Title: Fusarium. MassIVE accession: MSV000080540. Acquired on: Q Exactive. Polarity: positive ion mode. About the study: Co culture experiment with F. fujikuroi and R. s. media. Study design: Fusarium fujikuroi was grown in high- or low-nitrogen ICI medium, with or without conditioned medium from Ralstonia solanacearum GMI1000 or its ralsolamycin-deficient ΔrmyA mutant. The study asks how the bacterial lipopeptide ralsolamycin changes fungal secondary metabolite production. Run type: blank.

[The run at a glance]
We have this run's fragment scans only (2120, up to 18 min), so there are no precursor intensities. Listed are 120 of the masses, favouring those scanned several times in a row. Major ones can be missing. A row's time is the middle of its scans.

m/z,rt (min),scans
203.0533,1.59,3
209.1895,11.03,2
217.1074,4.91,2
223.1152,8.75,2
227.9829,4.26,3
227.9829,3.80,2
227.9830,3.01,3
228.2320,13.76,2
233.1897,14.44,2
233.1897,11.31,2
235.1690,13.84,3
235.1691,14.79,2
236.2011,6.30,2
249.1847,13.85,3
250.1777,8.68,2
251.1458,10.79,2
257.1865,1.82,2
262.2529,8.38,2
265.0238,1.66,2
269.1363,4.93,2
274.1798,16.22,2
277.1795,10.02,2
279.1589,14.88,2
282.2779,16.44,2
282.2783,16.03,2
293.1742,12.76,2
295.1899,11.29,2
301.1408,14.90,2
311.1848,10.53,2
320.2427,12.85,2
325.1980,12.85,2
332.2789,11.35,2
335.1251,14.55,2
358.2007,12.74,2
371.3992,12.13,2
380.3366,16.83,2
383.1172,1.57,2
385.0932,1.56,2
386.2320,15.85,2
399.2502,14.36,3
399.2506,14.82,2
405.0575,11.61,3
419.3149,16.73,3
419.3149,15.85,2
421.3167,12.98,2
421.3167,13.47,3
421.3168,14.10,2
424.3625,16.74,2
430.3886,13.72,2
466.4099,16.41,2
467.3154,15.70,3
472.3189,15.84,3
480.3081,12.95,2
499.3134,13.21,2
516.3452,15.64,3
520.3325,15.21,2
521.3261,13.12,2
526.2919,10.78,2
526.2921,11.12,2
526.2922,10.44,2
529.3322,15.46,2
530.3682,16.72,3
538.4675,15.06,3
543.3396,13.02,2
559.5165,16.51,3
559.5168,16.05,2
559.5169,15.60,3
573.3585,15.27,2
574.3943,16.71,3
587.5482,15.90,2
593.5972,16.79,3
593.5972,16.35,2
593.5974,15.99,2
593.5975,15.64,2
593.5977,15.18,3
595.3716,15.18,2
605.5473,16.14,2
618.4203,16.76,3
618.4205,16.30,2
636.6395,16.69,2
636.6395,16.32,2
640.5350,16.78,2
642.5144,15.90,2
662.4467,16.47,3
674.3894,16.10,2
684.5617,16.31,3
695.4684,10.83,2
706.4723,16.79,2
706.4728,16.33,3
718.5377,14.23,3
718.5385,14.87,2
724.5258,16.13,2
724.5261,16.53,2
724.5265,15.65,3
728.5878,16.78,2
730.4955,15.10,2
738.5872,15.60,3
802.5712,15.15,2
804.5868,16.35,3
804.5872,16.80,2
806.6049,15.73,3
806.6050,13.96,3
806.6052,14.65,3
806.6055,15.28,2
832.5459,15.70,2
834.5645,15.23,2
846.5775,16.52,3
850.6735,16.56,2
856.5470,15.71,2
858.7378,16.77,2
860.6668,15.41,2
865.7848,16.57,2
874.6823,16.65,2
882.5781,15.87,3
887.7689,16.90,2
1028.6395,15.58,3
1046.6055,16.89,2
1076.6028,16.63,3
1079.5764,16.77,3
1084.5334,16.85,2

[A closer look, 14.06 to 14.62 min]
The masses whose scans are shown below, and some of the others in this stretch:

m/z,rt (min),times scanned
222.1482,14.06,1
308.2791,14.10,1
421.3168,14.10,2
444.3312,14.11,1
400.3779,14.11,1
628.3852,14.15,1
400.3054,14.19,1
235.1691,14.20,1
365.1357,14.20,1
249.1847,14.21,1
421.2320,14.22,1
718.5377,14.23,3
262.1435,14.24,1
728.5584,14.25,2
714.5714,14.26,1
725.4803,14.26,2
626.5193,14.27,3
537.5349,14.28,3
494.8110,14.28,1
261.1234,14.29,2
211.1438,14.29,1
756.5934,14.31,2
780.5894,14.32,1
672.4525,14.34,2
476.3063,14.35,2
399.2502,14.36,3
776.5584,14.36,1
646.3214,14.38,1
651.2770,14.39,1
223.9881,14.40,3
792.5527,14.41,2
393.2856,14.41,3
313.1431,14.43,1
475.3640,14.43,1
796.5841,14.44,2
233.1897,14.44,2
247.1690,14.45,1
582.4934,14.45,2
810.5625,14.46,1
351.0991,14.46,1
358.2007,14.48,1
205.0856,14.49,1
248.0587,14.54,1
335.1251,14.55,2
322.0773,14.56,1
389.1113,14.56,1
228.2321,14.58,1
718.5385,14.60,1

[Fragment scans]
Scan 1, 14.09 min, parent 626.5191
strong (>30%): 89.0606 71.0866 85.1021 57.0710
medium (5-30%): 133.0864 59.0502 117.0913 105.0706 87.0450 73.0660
Likely formula C33H68O9 ([M+NH4]+, ion C33H72NO9+). Estimated probability 0.96. Likely class: Organooxygen compounds.
Candidates for C33H68O9 [M+NH4]+, with the chance of each: CCCCCCCCCCCCCCCCCOCCOCCOCCOCCOCCOCCOCCOCCO (0.18); CCCCCCCCCCCCCCCOCC(C)OCC(C)OCCOCCOCCOCCOCCOCCO (0.09); CCCCCCCCCCCCOCC(C)OCC(C)OCC(C)OCC(C)OCC(C)OCCOCCOCCO (0.06); none of these (0.67)
Peak assignments: 57.0710 C4H9+; 59.0502 C3H7O+; 71.0866 C5H11+; 73.0660 C4H9O+; 85.1021 C6H13+; 87.0450 C4H7O2+; 105.0706 C8H9+; 117.0913 C6H13O2+

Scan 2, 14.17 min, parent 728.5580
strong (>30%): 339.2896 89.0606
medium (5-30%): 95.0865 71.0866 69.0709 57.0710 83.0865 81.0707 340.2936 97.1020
The ion is C41H79NO7P+. Estimated probability 1.00. Likely class: Glycerophospholipids.
Peak assignments: 57.0710 C4H9+; 69.0709 C5H9+; 71.0866 C5H11+; 81.0707 C6H9+; 83.0865 C6H11+; 95.0865 C7H11+; 97.1020 C7H13+; 339.2896 C21H39O3+

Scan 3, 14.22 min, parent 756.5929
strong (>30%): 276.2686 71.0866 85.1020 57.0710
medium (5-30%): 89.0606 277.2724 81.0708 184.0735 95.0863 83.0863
[M+H]+ of HexCer 37:2;O3, C43H81NO9. Estimated probability 0.91.
Peak assignments: 57.0710 C4H9+; 71.0866 C5H11+; 81.0708 C6H9+; 83.0863 C6H11+; 85.1020 C6H13+; 95.0863 C7H11+; 276.2686 C19H34N+

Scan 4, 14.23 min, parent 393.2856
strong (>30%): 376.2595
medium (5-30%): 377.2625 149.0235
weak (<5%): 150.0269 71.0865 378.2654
Best ion formula, uncertain: C21H37N4O3+. Estimated probability 0.64.
Candidates for C21H33N3O3 [M+NH4]+, with the chance of each: CC(C)(C)C(=O)Nc1cc(NC(=O)C(C)(C)C)cc(NC(=O)C(C)(C)C)c1 (0.25); none of these (0.75)
Peak assignments: 149.0235 C8H5O3+; 376.2595 C21H34N3O3+ (loss of NH3)

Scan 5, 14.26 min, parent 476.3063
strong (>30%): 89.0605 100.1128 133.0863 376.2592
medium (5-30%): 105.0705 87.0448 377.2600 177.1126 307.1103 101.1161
The ion is C20H46NO11+. Estimated probability 0.91.
Peak assignments: 87.0448 C4H7O2+; 89.0605 C4H9O2+; 105.0705 C8H9+; 133.0863 C6H13O3+; 177.1126 C8H17O4+

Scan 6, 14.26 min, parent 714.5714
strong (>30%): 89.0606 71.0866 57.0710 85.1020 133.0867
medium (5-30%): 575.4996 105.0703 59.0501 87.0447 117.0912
Likely formula C37H76O11 ([M+NH4]+, ion C37H80NO11+). Estimated probability 0.95.
Candidates for C37H76O11 [M+NH4]+, with the chance of each: CCCCCCCCCCCCCCCCCOCCOCCOCCOCCOCCOCCOCCOCCOCCOCCO (0.10); none of these (0.90)
Peak assignments: 57.0710 C4H9+; 59.0501 C3H7O+; 71.0866 C5H11+; 85.1020 C6H13+; 87.0447 C4H7O2+; 105.0703 C8H9+; 117.0912 C6H13O2+

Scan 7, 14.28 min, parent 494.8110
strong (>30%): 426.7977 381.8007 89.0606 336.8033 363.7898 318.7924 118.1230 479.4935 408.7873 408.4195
Likely inorganic or metal-containing ion. Estimated probability 0.80.

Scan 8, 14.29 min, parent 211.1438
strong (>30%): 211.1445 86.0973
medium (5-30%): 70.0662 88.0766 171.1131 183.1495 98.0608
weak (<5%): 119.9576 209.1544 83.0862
Likely formula C11H18N2O2 ([M+H]+, ion C11H19N2O2+). Estimated probability 0.91.
Candidates for C11H18N2O2 [M+H]+, with the chance of each: Cyclo(proline-leucine), CC(C)CC1NC(=O)C2CCCN2C1=O (0.18); none of these (0.82)
Peak assignments: 70.0662 C4H8N+; 83.0862 C6H11+; 86.0973 C5H12N+; 88.0766 C4H10NO+; 98.0608 C5H8NO+; 171.1131 C8H15N2O2+ (loss of C3H4); 183.1495 C10H19N2O+ (loss of CO); 211.1445 C11H19N2O2+ precursor

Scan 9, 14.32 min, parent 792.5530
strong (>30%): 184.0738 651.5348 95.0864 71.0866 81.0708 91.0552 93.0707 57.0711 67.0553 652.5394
The ion is C45H79NO8P+. Estimated probability 0.99.
Peak assignments: 57.0711 C4H9+; 67.0553 C5H7+; 71.0866 C5H11+; 81.0708 C6H9+; 91.0552 C7H7+; 93.0707 C7H9+; 95.0864 C7H11+; 184.0738 C5H15NO4P+

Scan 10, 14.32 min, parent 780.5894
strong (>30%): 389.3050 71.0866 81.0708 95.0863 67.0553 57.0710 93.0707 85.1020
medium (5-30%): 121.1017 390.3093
The ion is C45H83NO7P+. Estimated probability 0.96.
Peak assignments: 57.0710 C4H9+; 67.0553 C5H7+; 71.0866 C5H11+; 81.0708 C6H9+; 85.1020 C6H13+; 93.0707 C7H9+; 95.0863 C7H11+; 121.1017 C9H13+; 389.3050 C25H41O3+

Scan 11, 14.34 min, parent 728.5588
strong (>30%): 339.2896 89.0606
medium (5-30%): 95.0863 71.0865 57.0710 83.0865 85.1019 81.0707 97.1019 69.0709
The ion is C41H79NO7P+. Estimated probability 1.00. Likely class: Glycerophospholipids.
Peak assignments: 57.0710 C4H9+; 69.0709 C5H9+; 71.0865 C5H11+; 81.0707 C6H9+; 83.0865 C6H11+; 85.1019 C6H13+; 95.0863 C7H11+; 97.1019 C7H13+; 339.2896 C21H39O3+

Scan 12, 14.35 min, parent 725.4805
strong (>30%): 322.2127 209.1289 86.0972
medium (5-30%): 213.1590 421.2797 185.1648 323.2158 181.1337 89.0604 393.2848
By mass alone: 89.0604 C4H9O2+, 86.0972 C5H12N+.

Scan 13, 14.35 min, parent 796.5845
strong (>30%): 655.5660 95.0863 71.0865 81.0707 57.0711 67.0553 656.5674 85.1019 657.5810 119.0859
Lipid: PE 40:4 (C45H82NO8P, [M+H]+).
Peak assignments: 57.0711 C4H9+; 67.0553 C5H7+; 71.0865 C5H11+; 81.0707 C6H9+; 85.1019 C6H13+; 95.0863 C7H11+; 119.0859 C9H11+; 655.5660 C43H75O4+; 657.5810 C43H77O4+

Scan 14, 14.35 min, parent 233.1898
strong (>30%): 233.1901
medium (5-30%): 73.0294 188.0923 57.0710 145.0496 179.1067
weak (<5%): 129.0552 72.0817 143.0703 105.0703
Best ion formula, uncertain: C16H25O+. This spectrum alone may not be enough to confirm it.

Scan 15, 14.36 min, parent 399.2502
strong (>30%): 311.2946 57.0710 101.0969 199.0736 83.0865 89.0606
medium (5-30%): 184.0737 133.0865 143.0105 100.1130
Best ion formula, uncertain: C18H40O7P+. Estimated probability 0.86.
Peak assignments: 57.0710 C4H9+; 83.0865 C6H11+; 89.0606 C4H9O2+; 101.0969 C6H13O+; 133.0865 C6H13O3+; 143.0105 C2H8O5P+; 199.0736 C6H16O5P+

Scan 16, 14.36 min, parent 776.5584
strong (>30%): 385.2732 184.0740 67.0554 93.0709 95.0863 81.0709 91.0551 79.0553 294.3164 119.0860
The ion is C45H79NO7P+. Estimated probability 1.00. Likely class: Glycerophospholipids.
Peak assignments: 67.0554 C5H7+; 79.0553 C6H7+; 81.0709 C6H9+; 91.0551 C7H7+; 93.0709 C7H9+; 95.0863 C7H11+; 119.0860 C9H11+; 184.0740 C5H15NO4P+; 294.3164 C20H40N+

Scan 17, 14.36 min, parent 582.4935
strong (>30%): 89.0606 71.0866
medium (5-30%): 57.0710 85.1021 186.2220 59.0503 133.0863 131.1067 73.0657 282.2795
The ion is C31H68NO8+. Estimated probability 0.99. Likely class: Organooxygen compounds.
Peak assignments: 57.0710 C4H9+; 59.0503 C3H7O+; 71.0866 C5H11+; 73.0657 C4H9O+; 85.1021 C6H13+; 131.1067 C7H15O2+; 186.2220 C12H28N+; 282.2795 C18H36NO+

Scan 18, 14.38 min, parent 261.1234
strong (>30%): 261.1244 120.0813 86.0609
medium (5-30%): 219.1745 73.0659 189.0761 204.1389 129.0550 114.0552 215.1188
Best ion formula, uncertain: C14H17N2O3+. Estimated probability 0.81. Likely class: Carboxylic acids and derivatives.
Peak assignments: 73.0659 C4H9O+; 86.0609 C4H8NO+; 114.0552 C5H8NO2+; 120.0813 C8H10N+; 129.0550 C6H9O3+; 215.1188 C13H15N2O+ (loss of CH2O2); 261.1244 C14H17N2O3+ precursor

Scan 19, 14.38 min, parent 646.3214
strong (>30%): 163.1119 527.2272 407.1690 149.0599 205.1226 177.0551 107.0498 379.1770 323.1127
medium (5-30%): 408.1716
Likely formula C34H44O11 ([M+NH4]+, ion C34H48NO11+). A better scan would help confirm this. Estimated probability 0.73.
Peak assignments: 107.0498 C7H7O+; 149.0599 C9H9O2+; 163.1119 C11H15O+; 177.0551 C10H9O3+; 205.1226 C13H17O2+; 323.1127 C16H19O7+; 379.1770 C20H27O7+; 527.2272 C29H35O9+

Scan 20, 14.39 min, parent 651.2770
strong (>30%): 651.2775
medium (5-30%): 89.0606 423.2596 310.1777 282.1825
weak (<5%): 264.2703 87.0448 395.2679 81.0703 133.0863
Comes out with scan 19, and the two masses fit one molecule, C34H44O11, as [M+NH4]+ there and [M+Na]+ here. From this scan alone: Formula candidates: C31H43N2O13+, score 0.23. By mass alone: 89.0606 C4H9O2+, 87.0448 C4H7O2+, 81.0703 C6H9+.

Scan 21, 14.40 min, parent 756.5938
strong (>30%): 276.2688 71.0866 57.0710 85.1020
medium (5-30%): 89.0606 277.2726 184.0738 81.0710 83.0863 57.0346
[M+H]+ of HexCer 37:2;O3, C43H81NO9. Estimated probability 0.91.
Peak assignments: 57.0346 C3H5O+; 57.0710 C4H9+; 71.0866 C5H11+; 81.0710 C6H9+; 83.0863 C6H11+; 85.1020 C6H13+; 276.2688 C19H34N+

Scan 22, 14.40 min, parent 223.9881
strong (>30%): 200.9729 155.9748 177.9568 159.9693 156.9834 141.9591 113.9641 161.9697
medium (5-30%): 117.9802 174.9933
Likely inorganic or metal-containing ion. Estimated probability 0.80.

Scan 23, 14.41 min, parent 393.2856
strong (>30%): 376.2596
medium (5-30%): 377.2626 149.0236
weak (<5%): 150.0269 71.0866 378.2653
Best ion formula, uncertain: C21H37N4O3+. Estimated probability 0.64.
Peak assignments: 149.0236 C8H5O3+; 376.2596 C21H34N3O3+ (loss of NH3)

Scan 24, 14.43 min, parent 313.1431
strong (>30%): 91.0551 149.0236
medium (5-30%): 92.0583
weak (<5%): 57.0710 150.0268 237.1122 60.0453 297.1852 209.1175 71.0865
[M+H]+ of C19H20O4: Benzyl butyl phthalate, CCCCOC(=O)c1ccccc1C(=O)OCc1ccccc1, or an isomer much like it. Estimated probability 0.94. Likely class: Benzene and substituted derivatives.
Candidates for C19H20O4 [M+H]+, with the chance of each: Benzyl butyl phthalate, CCCCOC(=O)c1ccccc1C(=O)OCc1ccccc1 (0.46); none of these (0.54)
Peak assignments: 57.0710 C4H9+; 91.0551 C7H7+; 149.0236 C8H5O3+

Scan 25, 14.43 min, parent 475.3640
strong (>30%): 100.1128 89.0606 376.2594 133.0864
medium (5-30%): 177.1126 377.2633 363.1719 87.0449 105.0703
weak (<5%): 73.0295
By mass alone: 133.0864 C6H13O3+, 105.0703 C8H9+, 100.1128 C6H14N+, 89.0606 C4H9O2+, 87.0449 C4H7O2+.

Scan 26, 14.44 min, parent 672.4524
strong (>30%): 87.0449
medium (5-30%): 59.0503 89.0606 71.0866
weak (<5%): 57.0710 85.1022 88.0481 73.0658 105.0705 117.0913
Formula candidates: C32H66NO13+, score 0.49. By mass alone: 89.0606 C4H9O2+, 87.0449 C4H7O2+, 71.0866 C5H11+.

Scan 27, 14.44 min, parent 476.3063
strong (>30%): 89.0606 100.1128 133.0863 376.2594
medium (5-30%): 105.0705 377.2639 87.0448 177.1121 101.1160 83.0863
The ion is C20H46NO11+. Estimated probability 0.91.
Peak assignments: 83.0863 C6H11+; 87.0448 C4H7O2+; 89.0606 C4H9O2+; 105.0705 C8H9+; 133.0863 C6H13O3+; 177.1121 C8H17O4+

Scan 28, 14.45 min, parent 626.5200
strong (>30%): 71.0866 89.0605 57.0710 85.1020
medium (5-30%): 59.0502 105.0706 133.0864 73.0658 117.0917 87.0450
Likely formula C33H68O9 ([M+NH4]+, ion C33H72NO9+). Estimated probability 0.96.
Candidates for C33H68O9 [M+NH4]+, with the chance of each: CCCCCCCCCCCCCCCCCOCCOCCOCCOCCOCCOCCOCCOCCO (0.18); CCCCCCCCCCCCCCCOCC(C)OCC(C)OCCOCCOCCOCCOCCOCCO (0.09); CCCCCCCCCCCCOCC(C)OCC(C)OCC(C)OCC(C)OCC(C)OCCOCCOCCO (0.06); none of these (0.67)
Peak assignments: 57.0710 C4H9+; 59.0502 C3H7O+; 71.0866 C5H11+; 73.0658 C4H9O+; 85.1020 C6H13+; 87.0450 C4H7O2+; 105.0706 C8H9+; 117.0917 C6H13O2+

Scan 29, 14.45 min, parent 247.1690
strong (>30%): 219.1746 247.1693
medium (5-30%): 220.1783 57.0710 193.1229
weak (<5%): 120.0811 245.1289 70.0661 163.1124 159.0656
Best ion formula, uncertain: C16H23O2+. Possibly formed in the source. Estimated probability 0.68.
Peak assignments: 57.0710 C4H9+; 193.1229 C12H17O2+ (loss of C4H6); 219.1746 C15H23O+ (loss of CO); 247.1693 C16H23O2+ precursor

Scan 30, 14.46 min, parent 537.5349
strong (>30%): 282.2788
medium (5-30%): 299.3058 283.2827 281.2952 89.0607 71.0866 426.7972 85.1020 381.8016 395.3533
[M+H]+ of C34H68N2O2; a weak lead is N-[2-(hexadecanoylamino)ethyl]hexadecanamide, CCCCCCCCCCCCCCCC(=O)NCCNC(=O)CCCCCCCCCCCCCCC or something close to it. Estimated probability 0.63. Likely class: Fatty Acyls.
Peak assignments: 71.0866 C5H11+; 85.1020 C6H13+; 281.2952 C18H37N2+; 282.2788 C18H36NO+; 299.3058 C18H39N2O+

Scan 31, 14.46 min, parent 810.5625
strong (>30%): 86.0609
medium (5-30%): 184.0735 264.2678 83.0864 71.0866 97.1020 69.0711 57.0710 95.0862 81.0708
By mass alone: 97.1020 C7H13+, 95.0862 C7H11+, 86.0609 C4H8NO+, 83.0864 C6H11+, 81.0708 C6H9+, 71.0866 C5H11+.

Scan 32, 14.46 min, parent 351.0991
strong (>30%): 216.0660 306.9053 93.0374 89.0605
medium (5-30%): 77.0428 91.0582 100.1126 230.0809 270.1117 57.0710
Elutes with scan 24, and the two masses fit one molecule, C19H20O4, as [M+H]+ there and [M+K]+ here. So this ion is probably C19H20KO4+.

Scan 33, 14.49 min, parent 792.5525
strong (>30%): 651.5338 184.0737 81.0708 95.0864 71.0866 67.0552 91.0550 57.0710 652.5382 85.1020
The ion is C45H79NO8P+. Estimated probability 0.99. Likely class: Glycerophospholipids.
Peak assignments: 57.0710 C4H9+; 67.0552 C5H7+; 71.0866 C5H11+; 81.0708 C6H9+; 85.1020 C6H13+; 91.0550 C7H7+; 95.0864 C7H11+; 184.0737 C5H15NO4P+

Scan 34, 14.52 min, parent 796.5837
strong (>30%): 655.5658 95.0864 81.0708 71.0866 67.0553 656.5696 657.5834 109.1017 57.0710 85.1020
Fragments are those of a phosphatidylethanolamine. Mass fits PE 40:4, C45H82NO8P, as [M+H]+.
Peak assignments: 57.0710 C4H9+; 67.0553 C5H7+; 71.0866 C5H11+; 81.0708 C6H9+; 85.1020 C6H13+; 95.0864 C7H11+; 109.1017 C8H13+; 655.5658 C43H75O4+; 657.5834 C43H77O4+

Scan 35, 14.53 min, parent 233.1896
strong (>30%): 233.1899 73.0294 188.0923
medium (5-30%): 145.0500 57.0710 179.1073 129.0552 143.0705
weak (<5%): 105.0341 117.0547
Best ion formula, uncertain: C16H25O+. This spectrum alone may not be enough to confirm it.

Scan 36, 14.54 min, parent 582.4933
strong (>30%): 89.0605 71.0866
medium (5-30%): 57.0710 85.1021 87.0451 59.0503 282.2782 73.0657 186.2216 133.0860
Likely formula C31H64O8 ([M+NH4]+, ion C31H68NO8+). Estimated probability 0.97.
Candidates for C31H64O8 [M+NH4]+, with the chance of each: CCCCCCCCCCCCOCC(C)OCC(C)OCC(C)OCC(C)OCC(C)OCCOCCO (0.09); CCCCCCCCCCCCCOCC(C)OCC(C)OCC(C)OCC(C)OCCOCCOCCO (0.04); none of these (0.87)
Peak assignments: 57.0710 C4H9+; 59.0503 C3H7O+; 71.0866 C5H11+; 73.0657 C4H9O+; 85.1021 C6H13+; 87.0451 C4H7O2+; 186.2216 C12H28N+

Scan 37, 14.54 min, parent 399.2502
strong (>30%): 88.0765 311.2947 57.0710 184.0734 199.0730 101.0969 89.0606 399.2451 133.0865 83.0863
By mass alone: 133.0865 C6H13O3+, 101.0969 C6H13O+, 89.0606 C4H9O2+, 88.0765 C4H10NO+, 83.0863 C6H11+.

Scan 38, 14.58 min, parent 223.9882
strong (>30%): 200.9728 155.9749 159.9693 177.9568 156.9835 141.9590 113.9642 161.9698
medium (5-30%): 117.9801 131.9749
Likely inorganic or metal-containing ion. Estimated probability 0.80.

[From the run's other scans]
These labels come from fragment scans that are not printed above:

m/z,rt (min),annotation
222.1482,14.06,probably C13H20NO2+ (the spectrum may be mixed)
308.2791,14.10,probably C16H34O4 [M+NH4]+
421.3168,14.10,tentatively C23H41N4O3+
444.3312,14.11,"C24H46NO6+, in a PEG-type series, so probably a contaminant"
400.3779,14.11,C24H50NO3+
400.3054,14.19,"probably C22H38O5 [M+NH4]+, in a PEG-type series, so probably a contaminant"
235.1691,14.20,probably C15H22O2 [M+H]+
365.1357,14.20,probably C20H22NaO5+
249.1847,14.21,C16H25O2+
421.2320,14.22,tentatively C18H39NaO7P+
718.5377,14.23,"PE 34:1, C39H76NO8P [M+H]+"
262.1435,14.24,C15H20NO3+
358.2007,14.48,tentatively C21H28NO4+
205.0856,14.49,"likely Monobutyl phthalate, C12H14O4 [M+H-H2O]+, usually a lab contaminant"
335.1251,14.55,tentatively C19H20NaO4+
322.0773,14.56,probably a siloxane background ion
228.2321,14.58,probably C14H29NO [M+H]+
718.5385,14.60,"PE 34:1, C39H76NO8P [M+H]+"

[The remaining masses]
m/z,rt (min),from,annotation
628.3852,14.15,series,"probably an ethoxylated polymer, one of a series 44.026 Da apart in neutral mass"
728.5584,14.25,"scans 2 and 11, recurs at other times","C41H79NO7P+ (perhaps background, or a peak's tail)"
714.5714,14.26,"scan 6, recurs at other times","probably C37H76O11 [M+NH4]+ (perhaps background, or a peak's tail)"
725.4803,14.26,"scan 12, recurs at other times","not assigned (perhaps background, or a peak's tail)"
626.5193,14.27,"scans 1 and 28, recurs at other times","probably C33H68O9 [M+NH4]+ (perhaps background, or a peak's tail)"
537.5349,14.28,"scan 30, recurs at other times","tentatively N-[2-(hexadecanoylamino)ethyl]hexadecanamide or an isomer, C34H68N2O2 [M+H]+, usually a lab contaminant (perhaps background, or a peak's tail)"
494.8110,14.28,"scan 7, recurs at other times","probably an inorganic or metal-containing ion (perhaps background, or a peak's tail)"
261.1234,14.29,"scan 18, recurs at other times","tentatively C14H17N2O3+ (perhaps background, or a peak's tail)"
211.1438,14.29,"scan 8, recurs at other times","probably C11H18N2O2 [M+H]+ (perhaps background, or a peak's tail)"
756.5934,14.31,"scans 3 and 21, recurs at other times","HexCer 37:2;O3, C43H81NO9 [M+H]+ (perhaps background, or a peak's tail)"
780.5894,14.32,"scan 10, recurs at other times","C45H83NO7P+ (perhaps background, or a peak's tail)"
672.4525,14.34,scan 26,not assigned
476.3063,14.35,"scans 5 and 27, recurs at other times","C20H46NO11+ (perhaps background, or a peak's tail)"
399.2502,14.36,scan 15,tentatively C18H40O7P+
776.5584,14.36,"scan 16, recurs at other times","C45H79NO7P+ (perhaps background, or a peak's tail)"
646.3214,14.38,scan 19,probably C34H44O11 [M+NH4]+
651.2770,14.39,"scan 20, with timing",probably [M+Na]+ of the molecule that gives 646.3214 (C34H44O11)
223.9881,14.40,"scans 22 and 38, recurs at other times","probably an inorganic or metal-containing ion (perhaps background, or a peak's tail)"
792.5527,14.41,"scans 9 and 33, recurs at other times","C45H79NO8P+ (perhaps background, or a peak's tail)"
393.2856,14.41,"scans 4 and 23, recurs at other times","tentatively C21H37N4O3+ (perhaps background, or a peak's tail)"
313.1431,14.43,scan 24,"Benzyl butyl phthalate or an isomer, C19H20O4 [M+H]+, usually a lab contaminant"
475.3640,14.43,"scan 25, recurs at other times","not assigned (perhaps background, or a peak's tail)"
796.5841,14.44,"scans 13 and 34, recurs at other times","PE 40:4, C45H82NO8P [M+H]+ (perhaps background, or a peak's tail)"
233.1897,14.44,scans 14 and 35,tentatively C16H25O+
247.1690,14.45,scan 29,tentatively C16H23O2+
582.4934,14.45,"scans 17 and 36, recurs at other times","probably C31H64O8 [M+NH4]+ (perhaps background, or a peak's tail)"
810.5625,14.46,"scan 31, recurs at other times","not assigned (perhaps background, or a peak's tail)"
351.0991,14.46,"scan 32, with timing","probably [M+K]+ of the molecule that gives 313.1431 (Benzyl butyl phthalate or an isomer), usually a lab contaminant"
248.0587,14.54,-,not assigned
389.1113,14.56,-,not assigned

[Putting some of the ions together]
- At 14.38 min, 2 masses probably come from one molecule, C34H44O11: 646.3214 [M+NH4]+ and 651.2770 [M+Na]+.
- At 14.43 min, 2 masses probably come from one molecule, Benzyl butyl phthalate or an isomer (C19H20O4), usually a lab contaminant: 313.1431 [M+H]+ and 351.0991 [M+K]+.